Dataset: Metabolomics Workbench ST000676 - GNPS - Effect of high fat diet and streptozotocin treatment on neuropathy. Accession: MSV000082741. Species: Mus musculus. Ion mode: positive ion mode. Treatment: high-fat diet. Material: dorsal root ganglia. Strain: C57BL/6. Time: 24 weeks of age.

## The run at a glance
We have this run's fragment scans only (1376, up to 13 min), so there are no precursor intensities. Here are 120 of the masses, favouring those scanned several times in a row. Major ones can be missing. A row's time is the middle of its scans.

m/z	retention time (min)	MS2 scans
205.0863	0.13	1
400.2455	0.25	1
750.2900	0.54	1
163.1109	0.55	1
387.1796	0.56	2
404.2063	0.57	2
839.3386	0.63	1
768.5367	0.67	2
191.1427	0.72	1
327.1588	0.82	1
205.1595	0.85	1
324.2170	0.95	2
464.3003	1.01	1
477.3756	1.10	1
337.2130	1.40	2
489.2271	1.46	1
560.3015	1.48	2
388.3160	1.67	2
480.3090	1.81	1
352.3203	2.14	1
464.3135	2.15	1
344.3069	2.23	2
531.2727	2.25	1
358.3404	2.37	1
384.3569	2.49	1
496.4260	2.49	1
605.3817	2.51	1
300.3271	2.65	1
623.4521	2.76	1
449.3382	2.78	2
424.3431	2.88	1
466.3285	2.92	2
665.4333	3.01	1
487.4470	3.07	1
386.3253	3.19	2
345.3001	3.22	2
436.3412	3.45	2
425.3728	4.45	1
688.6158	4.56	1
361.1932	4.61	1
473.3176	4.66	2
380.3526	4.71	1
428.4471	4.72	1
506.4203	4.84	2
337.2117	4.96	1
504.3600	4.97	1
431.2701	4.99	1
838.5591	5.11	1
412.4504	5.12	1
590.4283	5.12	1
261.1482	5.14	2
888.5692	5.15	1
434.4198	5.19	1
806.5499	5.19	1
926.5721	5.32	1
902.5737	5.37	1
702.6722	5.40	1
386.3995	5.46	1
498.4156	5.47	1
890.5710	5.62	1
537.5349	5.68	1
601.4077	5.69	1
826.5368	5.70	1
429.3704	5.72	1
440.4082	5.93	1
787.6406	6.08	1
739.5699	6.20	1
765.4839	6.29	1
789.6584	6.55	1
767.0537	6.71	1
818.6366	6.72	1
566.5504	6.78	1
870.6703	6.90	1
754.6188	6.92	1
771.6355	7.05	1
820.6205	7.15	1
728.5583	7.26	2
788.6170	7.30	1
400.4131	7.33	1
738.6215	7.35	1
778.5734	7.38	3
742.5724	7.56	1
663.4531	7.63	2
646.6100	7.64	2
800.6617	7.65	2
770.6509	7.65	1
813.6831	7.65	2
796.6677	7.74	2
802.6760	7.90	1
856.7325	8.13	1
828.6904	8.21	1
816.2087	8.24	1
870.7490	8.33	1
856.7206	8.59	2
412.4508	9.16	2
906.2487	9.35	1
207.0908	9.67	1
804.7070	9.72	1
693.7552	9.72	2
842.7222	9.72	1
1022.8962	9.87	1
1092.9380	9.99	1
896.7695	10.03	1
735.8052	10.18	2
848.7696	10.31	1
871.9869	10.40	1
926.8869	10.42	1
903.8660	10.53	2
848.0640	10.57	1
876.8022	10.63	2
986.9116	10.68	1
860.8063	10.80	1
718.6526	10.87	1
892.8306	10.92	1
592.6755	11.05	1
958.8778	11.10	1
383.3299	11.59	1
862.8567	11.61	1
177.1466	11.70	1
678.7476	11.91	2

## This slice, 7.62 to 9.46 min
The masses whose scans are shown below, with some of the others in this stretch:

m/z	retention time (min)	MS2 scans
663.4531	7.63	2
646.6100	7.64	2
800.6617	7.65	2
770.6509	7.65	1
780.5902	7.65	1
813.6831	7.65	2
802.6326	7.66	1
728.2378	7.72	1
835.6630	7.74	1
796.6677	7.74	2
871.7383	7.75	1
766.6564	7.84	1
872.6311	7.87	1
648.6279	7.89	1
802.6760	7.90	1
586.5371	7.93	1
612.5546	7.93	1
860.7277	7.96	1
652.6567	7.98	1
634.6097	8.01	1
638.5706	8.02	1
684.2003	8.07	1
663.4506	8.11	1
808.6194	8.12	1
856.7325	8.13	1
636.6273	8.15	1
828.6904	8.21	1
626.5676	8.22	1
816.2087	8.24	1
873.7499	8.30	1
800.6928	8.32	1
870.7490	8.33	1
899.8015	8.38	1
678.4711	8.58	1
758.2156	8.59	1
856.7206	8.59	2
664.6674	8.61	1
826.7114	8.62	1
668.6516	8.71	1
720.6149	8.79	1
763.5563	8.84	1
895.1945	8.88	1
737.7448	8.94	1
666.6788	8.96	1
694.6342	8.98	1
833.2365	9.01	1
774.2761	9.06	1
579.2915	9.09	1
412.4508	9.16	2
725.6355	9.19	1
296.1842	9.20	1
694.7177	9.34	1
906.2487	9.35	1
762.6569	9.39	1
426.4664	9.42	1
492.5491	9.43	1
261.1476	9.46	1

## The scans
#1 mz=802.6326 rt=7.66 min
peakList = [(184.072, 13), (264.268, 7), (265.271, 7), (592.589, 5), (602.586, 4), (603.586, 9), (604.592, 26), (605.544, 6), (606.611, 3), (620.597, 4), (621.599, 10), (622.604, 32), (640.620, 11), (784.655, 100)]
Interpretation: Best ion formula, uncertain: C45H89NO8P+. A better scan would help confirm this.

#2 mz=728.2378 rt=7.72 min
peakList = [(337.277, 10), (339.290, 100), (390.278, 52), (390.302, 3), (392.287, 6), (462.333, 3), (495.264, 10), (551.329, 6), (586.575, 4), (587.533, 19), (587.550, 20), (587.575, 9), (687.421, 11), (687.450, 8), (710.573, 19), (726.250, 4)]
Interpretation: No confident formula. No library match.

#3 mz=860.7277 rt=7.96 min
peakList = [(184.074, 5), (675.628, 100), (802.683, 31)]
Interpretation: Tentatively the lipid SM 44:1;O3 (C49H99N2O7P, [M+H]+). The selected precursor is its M+1 isotope peak.

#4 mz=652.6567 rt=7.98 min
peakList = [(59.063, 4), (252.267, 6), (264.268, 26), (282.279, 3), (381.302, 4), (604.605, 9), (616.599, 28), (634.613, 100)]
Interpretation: Best ion formula, uncertain: C42H86NO3+. This spectrum alone may not be enough to confirm it. Some main peaks are unassigned, so the spectrum may be mixed.

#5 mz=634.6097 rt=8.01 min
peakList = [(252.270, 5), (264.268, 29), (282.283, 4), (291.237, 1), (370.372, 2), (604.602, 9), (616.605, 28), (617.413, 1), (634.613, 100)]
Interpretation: Tentatively the lipid Cer 41:2;O2 (C41H79NO3, [M+H]+).
Annotated peaks: 264.268 C18H34N+; 604.602 C40H78NO2+ (loss of CH2O); 616.605 C41H78NO2+ (loss of H2O); 634.613 C41H80NO3+ precursor

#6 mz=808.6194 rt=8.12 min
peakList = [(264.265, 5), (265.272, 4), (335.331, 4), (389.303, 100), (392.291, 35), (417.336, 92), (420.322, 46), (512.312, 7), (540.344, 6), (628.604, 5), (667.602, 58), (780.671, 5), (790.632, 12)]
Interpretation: Tentatively the lipid PE O-42:5 (C47H86NO7P, [M+H]+).
Annotated peaks: 335.331 C23H43O+; 389.303 C25H41O3+; 392.291 C20H43NO4P+; 417.336 C27H45O3+; 420.322 C22H47NO4P+; 512.312 C27H47NO6P+; 540.344 C29H51NO6P+; 628.604 C42H78NO2+ (loss of C5H9O5P); 667.602 C45H79O3+ (loss of C2H8NO4P)

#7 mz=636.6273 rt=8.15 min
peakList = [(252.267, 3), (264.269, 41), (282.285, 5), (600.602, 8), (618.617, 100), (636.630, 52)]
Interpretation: Tentatively the lipid Cer 41:1;O2 (C41H81NO3, [M+H]+).
Annotated peaks: 264.269 C18H34N+; 618.617 C41H80NO2+ (loss of H2O); 636.630 C41H82NO3+ precursor

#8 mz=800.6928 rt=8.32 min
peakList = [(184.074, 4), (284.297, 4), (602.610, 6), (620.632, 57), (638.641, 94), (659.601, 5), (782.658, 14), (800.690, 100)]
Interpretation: Precursor loses C6H10O5 to 638.641, C6H12O6 to 620.632. No confident formula. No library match. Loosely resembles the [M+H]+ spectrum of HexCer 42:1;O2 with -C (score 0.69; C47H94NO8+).

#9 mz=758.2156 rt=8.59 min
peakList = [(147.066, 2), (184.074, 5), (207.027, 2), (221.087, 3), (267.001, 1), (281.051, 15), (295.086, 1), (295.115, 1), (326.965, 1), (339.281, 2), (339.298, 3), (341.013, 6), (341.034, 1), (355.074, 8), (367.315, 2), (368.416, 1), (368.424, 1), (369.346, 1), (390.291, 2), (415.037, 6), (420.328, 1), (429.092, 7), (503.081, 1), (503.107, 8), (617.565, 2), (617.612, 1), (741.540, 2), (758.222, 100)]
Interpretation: Likely siloxane background ion.

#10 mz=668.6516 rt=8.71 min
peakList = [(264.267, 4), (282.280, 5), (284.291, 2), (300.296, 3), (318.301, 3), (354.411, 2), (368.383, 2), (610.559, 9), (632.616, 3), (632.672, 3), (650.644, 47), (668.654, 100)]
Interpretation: Likely inorganic or metal-containing ion.

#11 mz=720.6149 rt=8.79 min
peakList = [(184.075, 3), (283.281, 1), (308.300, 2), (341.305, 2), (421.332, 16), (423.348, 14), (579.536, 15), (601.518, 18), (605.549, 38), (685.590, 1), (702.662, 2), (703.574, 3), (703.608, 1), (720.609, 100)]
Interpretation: C44H82NO6+; most likely C44H78O6 as [M+NH4]+. No structure assigned. Class: Glycerolipids.
Annotated peaks: 184.075 C12H10NO+; 341.305 C21H41O3+; 421.332 C26H45O4+; 423.348 C26H47O4+; 579.536 C37H71O4+ (loss of C7H11NO2); 601.518 C39H69O4+ (loss of C5H13NO2); 605.549 C39H73O4+ (loss of C5H9NO2); 720.609 C44H82NO6+ precursor

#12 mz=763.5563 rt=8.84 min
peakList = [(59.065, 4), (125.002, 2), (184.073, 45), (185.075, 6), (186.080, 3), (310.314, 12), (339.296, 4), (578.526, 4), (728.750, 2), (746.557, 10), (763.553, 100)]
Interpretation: Best ion formula, uncertain: C40H80N2O9P+. A better scan would help confirm this.
Annotated peaks: 184.073 C5H15NO4P+; 578.526 C33H73NO4P+ (loss of C7H7NO5); 763.553 C40H80N2O9P+ precursor

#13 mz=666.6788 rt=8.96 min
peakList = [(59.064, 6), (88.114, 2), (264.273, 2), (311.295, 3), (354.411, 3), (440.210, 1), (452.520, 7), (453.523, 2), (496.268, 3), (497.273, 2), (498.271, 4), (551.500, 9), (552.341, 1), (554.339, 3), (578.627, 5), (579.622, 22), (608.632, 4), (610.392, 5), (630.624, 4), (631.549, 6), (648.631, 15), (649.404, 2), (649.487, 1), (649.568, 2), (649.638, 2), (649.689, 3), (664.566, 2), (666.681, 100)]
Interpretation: Likely inorganic or metal-containing ion.

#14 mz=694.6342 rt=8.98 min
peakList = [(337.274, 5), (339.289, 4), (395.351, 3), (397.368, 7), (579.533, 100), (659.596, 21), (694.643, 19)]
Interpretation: C43H84NO5+; most likely C43H80O5 as [M+NH4]+. No structure assigned. Class: Glycerolipids.
Annotated peaks: 337.274 C21H37O3+; 397.368 C25H49O3+; 579.533 C37H71O4+ (loss of C6H13NO); 659.596 C43H79O4+ (loss of H2O + NH3)

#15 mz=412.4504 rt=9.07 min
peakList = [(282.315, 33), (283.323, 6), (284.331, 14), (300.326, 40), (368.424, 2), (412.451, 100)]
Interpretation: C27H58NO+; most likely C27H58NO as [M]+. No structure assigned.
Annotated peaks: 282.315 C19H40N+ (loss of C8H18O); 284.331 C19H42N+ (loss of C8H16O); 300.326 C19H42NO+ (loss of C8H16); 368.424 C25H54N+ (loss of C2H4O); 412.451 C27H58NO+ precursor

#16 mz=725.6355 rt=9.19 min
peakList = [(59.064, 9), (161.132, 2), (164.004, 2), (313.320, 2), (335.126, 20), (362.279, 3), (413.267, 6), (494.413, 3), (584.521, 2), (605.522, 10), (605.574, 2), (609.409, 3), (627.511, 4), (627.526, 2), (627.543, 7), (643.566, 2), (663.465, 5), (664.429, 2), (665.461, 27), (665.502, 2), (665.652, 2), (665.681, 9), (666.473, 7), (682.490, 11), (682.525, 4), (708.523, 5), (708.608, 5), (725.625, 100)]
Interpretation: Precursor loses NH3 to 708.608. Low-mass fragments fit 161.132 C12H17+. No confident formula. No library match.

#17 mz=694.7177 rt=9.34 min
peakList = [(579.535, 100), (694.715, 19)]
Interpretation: Likely inorganic or metal-containing ion.

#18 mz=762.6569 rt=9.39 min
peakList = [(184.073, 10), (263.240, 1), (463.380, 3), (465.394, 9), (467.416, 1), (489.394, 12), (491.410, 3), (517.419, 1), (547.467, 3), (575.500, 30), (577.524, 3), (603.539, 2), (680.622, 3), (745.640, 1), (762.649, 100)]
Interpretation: triacylglycerol; TG 44:3; C47H84O6; [M+NH4]+.
Annotated peaks: 463.380 C29H51O4+; 465.394 C29H53O4+; 489.394 C31H53O4+; 491.410 C31H55O4+; 575.500 C37H67O4+ (loss of C10H21NO2); 680.622 C42H82NO5+ (loss of C5H6O)

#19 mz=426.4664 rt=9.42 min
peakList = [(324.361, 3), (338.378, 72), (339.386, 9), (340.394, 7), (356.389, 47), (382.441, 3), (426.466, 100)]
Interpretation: The ion is C28H60NO+.
Annotated peaks: 338.378 C23H48N+ (loss of C5H12O); 340.394 C23H50N+ (loss of C5H10O); 356.389 C23H50NO+ (loss of C5H10); 382.441 C26H56N+ (loss of C2H4O); 426.466 C28H60NO+ precursor

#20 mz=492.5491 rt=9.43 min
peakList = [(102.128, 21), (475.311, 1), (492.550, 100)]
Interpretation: Best ion formula, uncertain: C34H70N+.
Annotated peaks: 102.128 C6H16N+; 492.550 C34H70N+ precursor
Ranked candidates for C34H69N [M+H]+: CCCCCCCCCC(CCCCCCCC1CC1CCCCCCCC)N(C)CCC(C)C (23%); none of these (77%)

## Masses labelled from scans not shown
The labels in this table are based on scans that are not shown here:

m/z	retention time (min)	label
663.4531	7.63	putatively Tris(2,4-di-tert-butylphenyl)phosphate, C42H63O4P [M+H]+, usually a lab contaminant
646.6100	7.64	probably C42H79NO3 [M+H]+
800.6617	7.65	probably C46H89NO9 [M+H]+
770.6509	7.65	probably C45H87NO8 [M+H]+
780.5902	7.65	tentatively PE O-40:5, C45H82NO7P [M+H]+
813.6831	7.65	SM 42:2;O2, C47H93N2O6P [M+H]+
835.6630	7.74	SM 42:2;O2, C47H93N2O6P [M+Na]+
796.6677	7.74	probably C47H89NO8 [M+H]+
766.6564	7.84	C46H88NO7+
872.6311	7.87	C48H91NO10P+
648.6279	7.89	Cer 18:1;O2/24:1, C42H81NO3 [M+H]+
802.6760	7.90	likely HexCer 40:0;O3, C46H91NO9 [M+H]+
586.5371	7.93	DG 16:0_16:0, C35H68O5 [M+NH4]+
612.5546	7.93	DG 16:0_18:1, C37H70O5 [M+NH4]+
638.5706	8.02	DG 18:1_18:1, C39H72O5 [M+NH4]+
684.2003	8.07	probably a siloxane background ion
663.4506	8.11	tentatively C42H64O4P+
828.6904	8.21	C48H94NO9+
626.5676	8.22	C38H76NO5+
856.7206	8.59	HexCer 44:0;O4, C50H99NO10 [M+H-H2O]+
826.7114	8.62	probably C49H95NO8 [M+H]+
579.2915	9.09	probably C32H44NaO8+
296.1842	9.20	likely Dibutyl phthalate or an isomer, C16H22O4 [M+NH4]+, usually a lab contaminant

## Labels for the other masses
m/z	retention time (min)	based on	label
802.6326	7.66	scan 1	tentatively C45H89NO8P+
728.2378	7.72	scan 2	no label
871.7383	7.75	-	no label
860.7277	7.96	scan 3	perhaps an isotope peak of C49H100N2O7P+
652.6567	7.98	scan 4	tentatively C42H86NO3+ (the spectrum may be mixed)
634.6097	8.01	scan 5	tentatively Cer 41:2;O2, C41H79NO3 [M+H]+
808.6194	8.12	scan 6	tentatively PE O-42:5, C47H86NO7P [M+H]+
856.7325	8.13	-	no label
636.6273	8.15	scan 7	tentatively Cer 41:1;O2, C41H81NO3 [M+H]+
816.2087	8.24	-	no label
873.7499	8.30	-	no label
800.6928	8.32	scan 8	no label
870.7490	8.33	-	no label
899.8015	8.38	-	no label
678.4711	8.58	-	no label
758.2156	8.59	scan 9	probably a siloxane background ion
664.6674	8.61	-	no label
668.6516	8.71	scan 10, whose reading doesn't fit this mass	no label
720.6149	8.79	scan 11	probably C44H78O6 [M+NH4]+
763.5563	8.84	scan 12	tentatively C40H80N2O9P+
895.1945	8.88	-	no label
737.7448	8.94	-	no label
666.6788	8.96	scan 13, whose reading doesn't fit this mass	no label
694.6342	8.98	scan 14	probably C43H80O5 [M+NH4]+
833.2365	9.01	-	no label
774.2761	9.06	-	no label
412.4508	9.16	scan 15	probably C27H58NO [M]+
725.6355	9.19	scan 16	no label
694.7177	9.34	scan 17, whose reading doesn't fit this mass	no label
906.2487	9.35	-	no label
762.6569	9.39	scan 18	TG 44:3, C47H84O6 [M+NH4]+
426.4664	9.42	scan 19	C28H60NO+
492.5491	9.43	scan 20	tentatively C34H70N+
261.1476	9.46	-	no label